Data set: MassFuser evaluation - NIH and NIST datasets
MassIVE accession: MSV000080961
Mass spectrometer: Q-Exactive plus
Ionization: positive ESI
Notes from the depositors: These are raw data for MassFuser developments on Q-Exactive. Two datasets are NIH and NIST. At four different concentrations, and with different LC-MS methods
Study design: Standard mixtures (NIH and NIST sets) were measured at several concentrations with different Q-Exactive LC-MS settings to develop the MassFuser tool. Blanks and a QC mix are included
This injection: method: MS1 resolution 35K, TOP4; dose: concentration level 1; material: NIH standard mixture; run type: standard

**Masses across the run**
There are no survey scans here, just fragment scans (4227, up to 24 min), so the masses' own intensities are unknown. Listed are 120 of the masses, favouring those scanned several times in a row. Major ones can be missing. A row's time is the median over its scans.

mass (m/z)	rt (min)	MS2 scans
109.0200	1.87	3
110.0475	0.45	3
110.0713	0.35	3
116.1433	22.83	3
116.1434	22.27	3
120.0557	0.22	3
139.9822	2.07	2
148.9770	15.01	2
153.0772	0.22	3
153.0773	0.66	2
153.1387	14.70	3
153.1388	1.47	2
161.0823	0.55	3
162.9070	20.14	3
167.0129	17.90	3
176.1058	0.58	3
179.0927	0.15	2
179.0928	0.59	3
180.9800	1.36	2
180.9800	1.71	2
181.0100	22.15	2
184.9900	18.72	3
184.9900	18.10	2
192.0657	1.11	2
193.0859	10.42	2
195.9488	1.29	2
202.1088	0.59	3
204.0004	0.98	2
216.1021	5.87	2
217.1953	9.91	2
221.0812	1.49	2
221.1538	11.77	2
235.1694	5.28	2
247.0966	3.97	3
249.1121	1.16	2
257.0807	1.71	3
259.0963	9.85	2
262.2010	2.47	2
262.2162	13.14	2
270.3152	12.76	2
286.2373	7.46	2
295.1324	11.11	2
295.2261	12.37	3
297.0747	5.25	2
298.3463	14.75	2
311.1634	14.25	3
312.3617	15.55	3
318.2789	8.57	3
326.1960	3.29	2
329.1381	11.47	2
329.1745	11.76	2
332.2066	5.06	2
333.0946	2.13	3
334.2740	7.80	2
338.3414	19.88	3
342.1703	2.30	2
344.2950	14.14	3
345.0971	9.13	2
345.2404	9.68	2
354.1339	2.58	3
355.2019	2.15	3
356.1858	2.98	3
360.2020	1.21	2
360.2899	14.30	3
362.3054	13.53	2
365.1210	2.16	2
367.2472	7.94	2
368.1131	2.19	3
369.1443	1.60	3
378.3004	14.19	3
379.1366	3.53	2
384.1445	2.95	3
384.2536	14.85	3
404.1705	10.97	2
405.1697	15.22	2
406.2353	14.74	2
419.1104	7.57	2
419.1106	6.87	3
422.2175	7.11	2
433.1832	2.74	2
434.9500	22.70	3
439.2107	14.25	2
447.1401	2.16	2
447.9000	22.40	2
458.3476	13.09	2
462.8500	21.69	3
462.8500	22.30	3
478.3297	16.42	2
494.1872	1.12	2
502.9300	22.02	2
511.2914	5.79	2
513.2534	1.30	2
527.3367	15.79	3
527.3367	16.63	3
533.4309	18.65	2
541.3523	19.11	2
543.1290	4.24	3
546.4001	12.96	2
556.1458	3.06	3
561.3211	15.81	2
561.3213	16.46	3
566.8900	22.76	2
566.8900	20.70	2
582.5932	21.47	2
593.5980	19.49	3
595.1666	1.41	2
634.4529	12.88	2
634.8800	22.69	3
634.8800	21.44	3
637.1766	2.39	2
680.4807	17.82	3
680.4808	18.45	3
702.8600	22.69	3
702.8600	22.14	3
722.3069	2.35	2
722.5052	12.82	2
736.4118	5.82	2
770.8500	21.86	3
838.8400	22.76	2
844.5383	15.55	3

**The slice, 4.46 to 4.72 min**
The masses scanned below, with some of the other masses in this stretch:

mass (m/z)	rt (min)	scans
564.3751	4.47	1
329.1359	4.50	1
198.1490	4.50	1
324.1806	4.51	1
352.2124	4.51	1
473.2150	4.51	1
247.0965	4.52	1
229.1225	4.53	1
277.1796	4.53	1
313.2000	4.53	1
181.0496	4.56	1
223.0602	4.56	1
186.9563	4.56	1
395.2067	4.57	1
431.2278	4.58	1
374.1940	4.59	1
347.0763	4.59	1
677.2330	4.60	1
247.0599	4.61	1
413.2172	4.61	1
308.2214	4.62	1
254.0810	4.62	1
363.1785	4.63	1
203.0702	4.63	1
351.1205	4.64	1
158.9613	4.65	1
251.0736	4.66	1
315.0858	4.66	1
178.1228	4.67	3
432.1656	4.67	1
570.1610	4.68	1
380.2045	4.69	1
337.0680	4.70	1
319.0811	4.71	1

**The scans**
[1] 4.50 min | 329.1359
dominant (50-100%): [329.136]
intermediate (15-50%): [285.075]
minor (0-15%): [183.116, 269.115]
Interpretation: Ion C17H22NaO5+, likely [M+Na]+ of C17H22O5; structure open.

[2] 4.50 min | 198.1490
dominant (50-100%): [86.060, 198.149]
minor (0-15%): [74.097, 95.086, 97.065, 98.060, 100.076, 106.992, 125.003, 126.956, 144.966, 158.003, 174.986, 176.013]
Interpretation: Ion formula C11H20NO2+; adduct and structure open.
Peak assignments:
m/z 198.149 C11H20NO2+ (precursor)
m/z 100.076 C5H10NO+ (C6H10O lost)
m/z 98.060 C5H8NO+ (C6H12O lost)
m/z 97.065 C6H9O+ (C5H11NO lost)
m/z 95.086 C7H11+ (C4H9NO2 lost)
m/z 86.060 C4H8NO+ (C7H12O lost)
m/z 74.097 C4H12N+ (C7H8O2 lost)

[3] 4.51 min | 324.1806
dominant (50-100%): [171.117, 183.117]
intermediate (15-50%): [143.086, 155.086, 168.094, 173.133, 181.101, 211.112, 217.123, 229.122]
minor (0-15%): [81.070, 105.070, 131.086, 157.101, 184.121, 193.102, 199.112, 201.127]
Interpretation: Appears at about the same time as scan 1, and together they fit one molecule, C17H22O5, as [M+Na]+ there and [M+NH4]+ here. Neutral formula C17H22O5 ([M+NH4]+); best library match Perymeniolide, SMILES O(CC1=CC2OC(=O)C(=C)C2CCC(CO)=CCC1)C(C)=O.
Peak assignments:
m/z 229.122 C15H17O2+
m/z 217.123 C14H17O2+ (C3H9NO3 lost)
m/z 211.112 C15H15O+
m/z 201.127 C14H17O+ (C3H9NO4 lost)
m/z 199.112 C14H15O+
m/z 193.102 C15H13+
m/z 183.117 C14H15+
m/z 181.101 C14H13+
m/z 173.133 C13H17+ (C4H9NO5 lost)
m/z 171.117 C13H15+ (C4H11NO5 lost)
m/z 168.094 C13H12+•
m/z 157.101 C12H13+ (C5H13NO5 lost)
m/z 155.086 C12H11+
m/z 143.086 C11H11+ (C6H15NO5 lost)
m/z 131.086 C10H11+ (C7H15NO5 lost)
m/z 105.070 C8H9+
m/z 81.070 C6H9+

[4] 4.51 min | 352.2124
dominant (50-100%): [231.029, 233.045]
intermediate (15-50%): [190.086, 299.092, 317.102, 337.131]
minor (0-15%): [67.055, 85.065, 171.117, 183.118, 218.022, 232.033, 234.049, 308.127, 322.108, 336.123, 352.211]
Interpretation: Ion formula C19H30NO5+; adduct and structure open. This scan alone may not settle the call. Much of the strong signal is not assigned to this ion.

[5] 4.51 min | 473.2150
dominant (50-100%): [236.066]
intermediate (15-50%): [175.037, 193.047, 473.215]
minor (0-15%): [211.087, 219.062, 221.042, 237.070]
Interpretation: Ion C24H34NaO8+, likely [M+Na]+ of C24H34O8; structure open.
Peak assignments:
m/z 473.215 C24H34NaO8+ (precursor)
m/z 236.066 C10H13NaO5+•
m/z 221.042 C9H10NaO5+
m/z 219.062 C10H12NaO4+
m/z 193.047 C8H10NaO4+
m/z 175.037 C8H8NaO3+

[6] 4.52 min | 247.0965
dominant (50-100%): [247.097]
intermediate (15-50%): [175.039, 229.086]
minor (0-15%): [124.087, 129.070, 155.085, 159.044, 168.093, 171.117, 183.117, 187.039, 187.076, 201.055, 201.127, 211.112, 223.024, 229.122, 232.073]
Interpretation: Ion C14H15O4+, likely [M+H]+ of C14H14O4; structure open.
Peak assignments:
m/z 247.097 C14H15O4+ (precursor)
m/z 229.086 C14H13O3+ (H2O lost)
m/z 201.055 C12H9O3+ (C2H6O lost)
m/z 187.076 C12H11O2+ (C2H4O2 lost)
m/z 187.039 C11H7O3+ (C3H8O lost)
m/z 175.039 C10H7O3+ (C4H8O lost)
m/z 159.044 C10H7O2+ (C4H8O2 lost)
m/z 155.085 C12H11+ (C2H4O4 lost)
m/z 129.070 C10H9+ (C4H6O4 lost)

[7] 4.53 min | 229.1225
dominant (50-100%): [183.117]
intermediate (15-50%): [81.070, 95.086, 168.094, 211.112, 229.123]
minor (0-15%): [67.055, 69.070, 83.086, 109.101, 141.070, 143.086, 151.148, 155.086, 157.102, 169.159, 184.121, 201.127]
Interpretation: Ion formula C15H17O2+; adduct and structure open.
Peak assignments:
m/z 229.123 C15H17O2+ (precursor)
m/z 211.112 C15H15O+ (H2O lost)
m/z 201.127 C14H17O+ (CO lost)
m/z 183.117 C14H15+ (CH2O2 lost)
m/z 168.094 C13H12+•
m/z 157.102 C12H13+ (C3H4O2 lost)
m/z 155.086 C12H11+ (C3H6O2 lost)
m/z 143.086 C11H11+ (C4H6O2 lost)
m/z 141.070 C11H9+ (C4H8O2 lost)
m/z 109.101 C8H13+ (C7H4O2 lost)
m/z 95.086 C7H11+ (C8H6O2 lost)
m/z 83.086 C6H11+ (C9H6O2 lost)
m/z 81.070 C6H9+ (C9H8O2 lost)
m/z 69.070 C5H9+ (C10H8O2 lost)
m/z 67.055 C5H7+ (C10H10O2 lost)

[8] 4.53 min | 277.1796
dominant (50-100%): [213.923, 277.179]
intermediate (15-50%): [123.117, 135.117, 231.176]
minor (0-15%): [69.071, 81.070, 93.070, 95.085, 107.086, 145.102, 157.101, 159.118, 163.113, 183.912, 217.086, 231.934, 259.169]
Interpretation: Ion formula C17H25O3+; adduct and structure open.

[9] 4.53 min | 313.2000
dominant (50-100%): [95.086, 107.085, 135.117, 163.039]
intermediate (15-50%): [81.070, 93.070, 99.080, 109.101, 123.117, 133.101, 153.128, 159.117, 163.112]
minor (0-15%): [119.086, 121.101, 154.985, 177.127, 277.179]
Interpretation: Neutral losses: 2 H2O to 277.179. Low-mass fragments fit 163.112 C11H15O+, 159.117 C12H15+, 153.128 C10H17O+, 135.117 C10H15+, 133.101 C10H13+, 123.117 C9H15+, 121.101 C9H13+, 119.086 C9H11+, 109.101 C8H13+, 107.085 C8H11+, 99.080 C6H11O+, 95.086 C7H11+, 93.070 C7H9+, 81.070 C6H9+.

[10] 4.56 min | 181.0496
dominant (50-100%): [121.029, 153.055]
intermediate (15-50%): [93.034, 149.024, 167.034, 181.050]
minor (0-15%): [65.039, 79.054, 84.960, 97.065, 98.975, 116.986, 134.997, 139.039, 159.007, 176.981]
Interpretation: Ion formula C9H9O4+; adduct and structure open.
Peak assignments:
m/z 181.050 C9H9O4+ (precursor)
m/z 167.034 C8H7O4+ (CH2 lost)
m/z 153.055 C8H9O3+ (CO lost)
m/z 149.024 C8H5O3+ (CH4O lost)
m/z 139.039 C7H7O3+ (C2H2O lost)
m/z 121.029 C7H5O2+ (C2H4O2 lost)
m/z 97.065 C6H9O+ (C3O3 lost)
m/z 93.034 C6H5O+ (C3H4O3 lost)
m/z 79.054 C6H7+ (C3H2O4 lost)
m/z 65.039 C5H5+ (C4H4O4 lost)

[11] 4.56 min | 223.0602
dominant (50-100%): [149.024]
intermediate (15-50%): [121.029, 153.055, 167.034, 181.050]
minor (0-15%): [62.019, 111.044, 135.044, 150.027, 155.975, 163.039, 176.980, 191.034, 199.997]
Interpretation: Ion formula C11H11O5+; adduct and structure open.
Peak assignments:
m/z 191.034 C10H7O4+ (CH4O lost)
m/z 181.050 C9H9O4+ (C2H2O lost)
m/z 167.034 C8H7O4+ (C3H4O lost)
m/z 163.039 C9H7O3+ (C2H4O2 lost)
m/z 153.055 C8H9O3+ (C3H2O2 lost)
m/z 149.024 C8H5O3+ (C3H6O2 lost)
m/z 135.044 C8H7O2+ (C3H4O3 lost)
m/z 121.029 C7H5O2+ (C4H6O3 lost)
m/z 111.044 C6H7O2+ (C5H4O3 lost)

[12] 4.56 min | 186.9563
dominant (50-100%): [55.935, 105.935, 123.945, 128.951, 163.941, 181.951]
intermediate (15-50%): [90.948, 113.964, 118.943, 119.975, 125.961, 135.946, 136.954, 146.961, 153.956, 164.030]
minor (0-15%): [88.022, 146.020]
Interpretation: Reads as inorganic or metal-containing ion.

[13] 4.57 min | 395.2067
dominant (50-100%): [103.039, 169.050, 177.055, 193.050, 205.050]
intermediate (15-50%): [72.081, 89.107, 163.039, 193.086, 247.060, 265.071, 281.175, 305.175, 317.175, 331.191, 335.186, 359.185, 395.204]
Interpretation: Ion formula probably C21H31O7+.
Peak assignments:
m/z 395.204 C21H31O7+ (precursor)
m/z 359.185 C21H27O5+ (2 H2O lost)
m/z 335.186 C19H27O5+ (C2H4O2 lost)
m/z 331.191 C20H27O4+ (CH2O2 + H2O lost)
m/z 317.175 C19H25O4+ (C2H6O3 lost)
m/z 305.175 C18H25O4+ (C3H6O3 lost)
m/z 281.175 C16H25O4+ (C5H6O3 lost)
m/z 265.071 C13H13O6+ (C8H18O lost)
m/z 205.050 C11H9O4+ (C10H22O3 lost)
m/z 193.086 C11H13O3+
m/z 193.050 C10H9O4+
m/z 177.055 C10H9O3+
m/z 169.050 C8H9O4+
m/z 163.039 C9H7O3+
m/z 103.039 C4H7O3+

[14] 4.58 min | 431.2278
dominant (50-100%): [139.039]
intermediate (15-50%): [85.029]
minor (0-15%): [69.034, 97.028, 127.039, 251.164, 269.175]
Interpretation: Ion C21H35O9+, likely [M+H]+ of C21H34O9; structure open.
Peak assignments:
m/z 269.175 C15H25O4+ (C6H10O5 lost)
m/z 251.164 C15H23O3+ (C6H12O6 lost)
m/z 139.039 C7H7O3+
m/z 127.039 C6H7O3+
m/z 97.028 C5H5O2+
m/z 85.029 C4H5O2+
m/z 69.034 C4H5O+

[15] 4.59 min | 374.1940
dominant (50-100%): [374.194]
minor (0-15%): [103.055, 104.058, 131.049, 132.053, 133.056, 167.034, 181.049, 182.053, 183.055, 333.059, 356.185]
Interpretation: Ion C19H29NNaO5+, likely [M+Na]+ of C19H29NO5; structure open. Likely class: Prenol lipids. Another ion of the same compound would help confirm this.
Peak assignments:
m/z 374.194 C19H29NNaO5+ (precursor)
m/z 356.185 C19H27NNaO4+ (H2O lost)
m/z 181.049 C9H9O4+ (C10H20NNaO lost)
m/z 167.034 C8H7O4+
m/z 131.049 C9H7O+
m/z 103.055 C8H7+

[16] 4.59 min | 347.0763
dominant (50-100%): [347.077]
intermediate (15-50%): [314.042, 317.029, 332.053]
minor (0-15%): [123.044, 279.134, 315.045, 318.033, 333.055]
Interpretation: Ion formula C17H15O8+; adduct and structure open.
Peak assignments:
m/z 347.077 C17H15O8+ (precursor)
m/z 332.053 C16H12O8+•
m/z 317.029 C15H9O8+ (C2H6 lost)
m/z 314.042 C16H10O7+•
m/z 123.044 C7H7O2+

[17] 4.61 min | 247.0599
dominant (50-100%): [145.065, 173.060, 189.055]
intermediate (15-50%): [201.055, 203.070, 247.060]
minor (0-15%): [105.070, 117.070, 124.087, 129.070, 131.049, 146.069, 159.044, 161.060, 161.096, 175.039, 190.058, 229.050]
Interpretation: Ion formula C13H11O5+; adduct and structure open.
Peak assignments:
m/z 247.060 C13H11O5+ (precursor)
m/z 229.050 C13H9O4+ (H2O lost)
m/z 203.070 C12H11O3+ (CO2 lost)
m/z 201.055 C12H9O3+ (CH2O2 lost)
m/z 189.055 C11H9O3+ (C2H2O2 lost)
m/z 175.039 C10H7O3+ (C3H4O2 lost)
m/z 173.060 C11H9O2+ (C2H2O3 lost)
m/z 161.060 C10H9O2+ (C3H2O3 lost)
m/z 159.044 C10H7O2+ (C3H4O3 lost)
m/z 145.065 C10H9O+ (C3H2O4 lost)
m/z 131.049 C9H7O+ (C4H4O4 lost)
m/z 129.070 C10H9+ (C3H2O5 lost)
m/z 117.070 C9H9+ (C4H2O5 lost)

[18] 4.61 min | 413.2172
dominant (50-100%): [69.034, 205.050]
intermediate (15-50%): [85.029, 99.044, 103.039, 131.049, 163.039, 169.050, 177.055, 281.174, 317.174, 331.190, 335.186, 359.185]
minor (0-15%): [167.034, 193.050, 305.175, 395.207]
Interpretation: Ion formula C21H33O8+; adduct and structure open. Another ion of the same compound would help confirm this.
Peak assignments:
m/z 395.207 C21H31O7+ (H2O lost)
m/z 359.185 C21H27O5+ (3 H2O lost)
m/z 335.186 C19H27O5+ (C2H6O3 lost)
m/z 331.190 C20H27O4+
m/z 317.174 C19H25O4+
m/z 305.175 C18H25O4+ (C3H8O4 lost)
m/z 281.174 C16H25O4+ (C5H8O4 lost)
m/z 205.050 C11H9O4+
m/z 193.050 C10H9O4+
m/z 177.055 C10H9O3+
m/z 169.050 C8H9O4+
m/z 167.034 C8H7O4+
m/z 163.039 C9H7O3+
m/z 131.049 C9H7O+
m/z 103.039 C4H7O3+
m/z 99.044 C5H7O2+
m/z 85.029 C4H5O2+
m/z 69.034 C4H5O+

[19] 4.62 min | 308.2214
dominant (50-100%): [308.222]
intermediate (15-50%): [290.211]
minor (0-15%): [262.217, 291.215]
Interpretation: Ion C18H30NO3+, likely [M+H]+ of C18H29NO3; structure open.
Peak assignments:
m/z 308.222 C18H30NO3+ (precursor)
m/z 290.211 C18H28NO2+ (H2O lost)
m/z 262.217 C17H28NO+ (CH2O2 lost)
Chance of each structure for C18H29NO3 [M+H]+:
1-hydroxy-12-(5-hydroxy-6-methylpyridin-2-yl)dodecan-6-one, Cc1nc(CCCCCCC(=O)CCCCCO)ccc1O, p=0.06
12-(4-hydroxyanilino)dodecanoic acid, O=C(O)CCCCCCCCCCCNc1ccc(O)cc1, p=0.04
O=C(O)CC1(CN2CC3(CCCCC3)CC2=O)CCCCC1, p=0.03
other, p=0.87

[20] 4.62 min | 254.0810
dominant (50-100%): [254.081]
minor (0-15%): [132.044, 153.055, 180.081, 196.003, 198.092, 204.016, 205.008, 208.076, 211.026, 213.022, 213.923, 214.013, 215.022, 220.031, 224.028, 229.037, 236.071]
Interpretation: Ion formula probably C15H12NO3+.

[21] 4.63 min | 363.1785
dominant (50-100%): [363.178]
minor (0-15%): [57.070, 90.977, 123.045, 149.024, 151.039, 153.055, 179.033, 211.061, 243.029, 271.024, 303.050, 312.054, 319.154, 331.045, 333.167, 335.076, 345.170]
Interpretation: Ion formula C18H28NaO6+; adduct and structure open. Another ion of the same compound would help confirm this.

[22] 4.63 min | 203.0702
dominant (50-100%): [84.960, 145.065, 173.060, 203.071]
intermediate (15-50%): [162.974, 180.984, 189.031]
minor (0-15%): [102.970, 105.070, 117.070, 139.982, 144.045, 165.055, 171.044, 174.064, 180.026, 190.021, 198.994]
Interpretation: Ion formula C12H11O3+; adduct and structure open.

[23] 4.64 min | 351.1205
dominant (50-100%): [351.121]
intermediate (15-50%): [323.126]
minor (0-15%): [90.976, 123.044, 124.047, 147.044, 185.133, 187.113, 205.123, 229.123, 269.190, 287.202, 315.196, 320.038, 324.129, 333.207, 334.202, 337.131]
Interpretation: Ion formula probably C19H20NaO5+. Another ion of the same compound would help confirm this.
Peak assignments:
m/z 351.121 C19H20NaO5+ (precursor)
m/z 323.126 C18H20NaO4+ (CO lost)
m/z 229.123 C15H17O2+ (C4H3NaO3 lost)
m/z 205.123 C13H17O2+ (C6H3NaO3 lost)
m/z 187.113 C13H15O+ (C6H5NaO4 lost)
m/z 185.133 C14H17+ (C5H3NaO5 lost)
m/z 147.044 C9H7O2+
m/z 123.044 C7H7O2+

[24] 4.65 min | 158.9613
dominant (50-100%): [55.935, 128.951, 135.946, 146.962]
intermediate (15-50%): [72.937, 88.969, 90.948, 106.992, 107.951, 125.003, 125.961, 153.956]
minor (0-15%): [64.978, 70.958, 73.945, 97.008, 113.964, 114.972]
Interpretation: Reads as salt cluster ion.

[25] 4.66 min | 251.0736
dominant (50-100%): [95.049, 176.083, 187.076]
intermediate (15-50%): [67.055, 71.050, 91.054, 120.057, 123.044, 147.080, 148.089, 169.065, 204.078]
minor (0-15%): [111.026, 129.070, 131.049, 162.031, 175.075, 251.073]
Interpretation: Ion formula probably C13H15O3S+.
Peak assignments:
m/z 251.073 C13H15O3S+ (precursor)
m/z 204.078 C12H12O3+•
m/z 187.076 C12H11O2+ (CH4OS lost)
m/z 176.083 C11H12O2+•
m/z 175.075 C11H11O2+ (C2H4OS lost)
m/z 169.065 C12H9O+
m/z 162.031 C9H6O3+•
m/z 148.089 C10H12O+•
m/z 147.080 C10H11O+ (C3H4O2S lost)
m/z 131.049 C9H7O+ (C4H8O2S lost)
m/z 129.070 C10H9+ (C3H6O3S lost)
m/z 123.044 C7H7O2+ (C6H8OS lost)
m/z 120.057 C8H8O+•
m/z 111.026 C6H7S+ (C7H8O3 lost)
m/z 95.049 C6H7O+ (C7H8O2S lost)
m/z 91.054 C7H7+ (C6H8O3S lost)
m/z 71.050 C4H7O+ (C9H8O2S lost)
m/z 67.055 C5H7+ (C8H8O3S lost)

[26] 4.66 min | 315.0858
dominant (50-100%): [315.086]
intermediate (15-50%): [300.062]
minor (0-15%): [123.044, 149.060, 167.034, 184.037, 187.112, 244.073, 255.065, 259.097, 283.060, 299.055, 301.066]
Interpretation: Ion C17H15O6+, likely [M+H]+ of C17H14O6; structure open.
Peak assignments:
m/z 315.086 C17H15O6+ (precursor)
m/z 300.062 C16H12O6+•
m/z 299.055 C16H11O6+ (CH4 lost)
m/z 283.060 C16H11O5+ (CH4O lost)
m/z 259.097 C15H15O4+ (C2O2 lost)
m/z 255.065 C15H11O4+ (C2H4O2 lost)
m/z 167.034 C8H7O4+ (C9H8O2 lost)
m/z 149.060 C9H9O2+ (C8H6O4 lost)
m/z 123.044 C7H7O2+ (C10H8O4 lost)
Chance of each structure for C17H14O6 [M+H]+:
7,3'-Di-O-methylorobol, COc1cc(O)c2c(=O)c(-c3ccc(O)c(OC)c3)coc2c1, p=0.10
Odoratin, COc1ccc(-c2coc3cc(O)c(OC)cc3c2=O)cc1O, p=0.04
other, p=0.86

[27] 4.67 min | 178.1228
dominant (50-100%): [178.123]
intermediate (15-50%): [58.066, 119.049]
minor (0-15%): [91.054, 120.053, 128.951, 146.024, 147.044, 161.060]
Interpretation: Ion C11H16NO+, likely [M+H]+ of C11H15NO; structure open. This scan alone may not settle the call.
Peak assignments:
m/z 178.123 C11H16NO+ (precursor)
m/z 119.049 C8H7O+ (C3H9N lost)
m/z 91.054 C7H7+ (C4H9NO lost)
m/z 58.066 C3H8N+ (C8H8O lost)

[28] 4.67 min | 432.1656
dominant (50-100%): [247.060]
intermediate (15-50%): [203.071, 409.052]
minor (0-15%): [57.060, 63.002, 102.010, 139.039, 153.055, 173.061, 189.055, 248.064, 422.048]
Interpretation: [M+NH4]+ of C22H22O8; probably Beta-Peltatin, COc1cc(C2c3cc4c(c(O)c3CC3COC(=O)C32)OCO4)cc(OC)c1OC or a near isomer.
Peak assignments:
m/z 247.060 C13H11O5+ (C9H15NO3 lost)
m/z 203.071 C12H11O3+
m/z 189.055 C11H9O3+
m/z 173.061 C11H9O2+
m/z 153.055 C8H9O3+
m/z 139.039 C7H7O3+
Chance of each structure for C22H22O8 [M+NH4]+:
Beta-Peltatin, COc1cc(C2c3cc4c(c(O)c3CC3COC(=O)C32)OCO4)cc(OC)c1OC, p=0.46
COc1cc(C2c3c(cc4c(c3O)OCO4)CC3COC(=O)C32)cc(OC)c1OC (in silico), p=0.07
other, p=0.47

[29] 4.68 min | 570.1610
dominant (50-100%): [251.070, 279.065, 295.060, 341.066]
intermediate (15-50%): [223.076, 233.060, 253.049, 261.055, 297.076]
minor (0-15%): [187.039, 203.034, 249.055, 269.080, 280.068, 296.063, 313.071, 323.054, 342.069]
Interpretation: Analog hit: a known compound | O=C(O)C=Cc1ccc(O)c2c1C(C(=O)OC(Cc1ccc(O)c(O)c1)C(=O)O)C(c1ccc(O)c(O)c1)O2 | [M+NH4]+ | delta +14.0157 | +CH2. Formula C28H24O12, [M+NH4]+. Reads as one more CH2 (methylated form or homolog).
Peak assignments:
m/z 341.066 C18H13O7+
m/z 323.054 C18H11O6+
m/z 313.071 C17H13O6+
m/z 297.076 C17H13O5+
m/z 295.060 C17H11O5+
m/z 279.065 C17H11O4+
m/z 269.080 C16H13O4+
m/z 261.055 C17H9O3+
m/z 253.049 C15H9O4+
m/z 251.070 C16H11O3+
m/z 249.055 C16H9O3+
m/z 233.060 C16H9O2+
m/z 223.076 C15H11O2+
m/z 203.034 C11H7O4+
m/z 187.039 C11H7O3+

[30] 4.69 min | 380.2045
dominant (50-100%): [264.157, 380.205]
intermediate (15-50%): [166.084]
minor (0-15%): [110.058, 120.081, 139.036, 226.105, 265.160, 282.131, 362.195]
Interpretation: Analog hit: 3-hydroxy-6-[[(E)-3-hydroxy-2,4-dimethylhept-4-enoyl]amino]-2,4-dimethyl-5-oxohexanoic acid | CCC=C(C)C(O)C(C)C(=O)NCC(=O)C(C)C(O)C(C)C(=O)O | [M+Na]+ | delta +14.0157 | +CH2. Likely C18H31NO6, observed as [M+Na]+. Reads as one more CH2 (methylated form or homolog). The formula is firmer than the structure.
Peak assignments:
m/z 380.205 C18H31NNaO6+ (precursor)
m/z 362.195 C18H29NNaO5+ (H2O lost)
m/z 282.131 C12H21NNaO5+ (C6H10O lost)
m/z 264.157 C13H23NNaO3+ (C5H8O3 lost)
m/z 226.105 C9H17NNaO4+ (C9H14O2 lost)
m/z 166.084 C7H13NNaO2+
m/z 139.036 C5H8NaO3+
m/z 110.058 C4H9NNaO+

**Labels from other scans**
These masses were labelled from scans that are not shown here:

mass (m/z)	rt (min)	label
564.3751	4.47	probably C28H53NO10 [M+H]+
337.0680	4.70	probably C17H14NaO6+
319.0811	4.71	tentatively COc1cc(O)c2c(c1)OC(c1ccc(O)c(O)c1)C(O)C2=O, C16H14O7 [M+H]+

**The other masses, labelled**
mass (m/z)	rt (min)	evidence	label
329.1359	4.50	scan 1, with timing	probably [M+Na]+ of the molecule that gives 324.1806 (putatively Perymeniolide)
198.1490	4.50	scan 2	C11H20NO2+
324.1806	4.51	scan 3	putatively Perymeniolide, C17H22O5 [M+NH4]+
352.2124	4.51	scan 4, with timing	probably [M+H]+ of the molecule that gives 374.1940 (C19H29NO5)
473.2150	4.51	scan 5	probably C24H34O8 [M+Na]+
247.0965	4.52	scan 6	probably C14H14O4 [M+H]+
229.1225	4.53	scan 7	C15H17O2+
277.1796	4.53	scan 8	probably C17H25O3+
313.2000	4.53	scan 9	unknown
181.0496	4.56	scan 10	C9H9O4+
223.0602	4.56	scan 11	C11H11O5+
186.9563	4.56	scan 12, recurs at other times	probably an inorganic or metal-containing ion (perhaps background, or a peak's tail)
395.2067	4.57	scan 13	tentatively C21H31O7+
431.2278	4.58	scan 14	probably C21H34O9 [M+H]+
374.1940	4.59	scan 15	probably C19H29NO5 [M+Na]+
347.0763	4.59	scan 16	C17H15O8+
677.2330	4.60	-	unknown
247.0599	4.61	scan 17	C13H11O5+
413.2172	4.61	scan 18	probably C21H33O8+
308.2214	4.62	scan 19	probably C18H29NO3 [M+H]+
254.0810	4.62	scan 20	tentatively C15H12NO3+
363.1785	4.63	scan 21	probably C18H28NaO6+
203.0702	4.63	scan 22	probably C12H11O3+
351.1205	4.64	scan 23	tentatively C19H20NaO5+
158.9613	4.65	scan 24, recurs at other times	probably a salt cluster ion (perhaps background, or a peak's tail)
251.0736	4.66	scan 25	tentatively C13H15O3S+
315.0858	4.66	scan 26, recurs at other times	probably C17H14O6 [M+H]+ (perhaps background, or a peak's tail)
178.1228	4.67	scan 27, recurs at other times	probably C11H15NO [M+H]+ (perhaps background, or a peak's tail)
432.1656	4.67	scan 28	likely Beta-Peltatin or an isomer, C22H22O8 [M+NH4]+
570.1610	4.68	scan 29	probably C28H24O12 [M+NH4]+
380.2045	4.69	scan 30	probably C18H31NO6 [M+Na]+

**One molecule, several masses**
- At 4.51 min, 2 masses probably come from one molecule, putatively Perymeniolide (C17H22O5): 324.1806 [M+NH4]+ and 329.1359 [M+Na]+.
- At 4.59 min, 2 masses probably come from one molecule, C19H29NO5: 374.1940 [M+Na]+ and 352.2124 [M+H]+.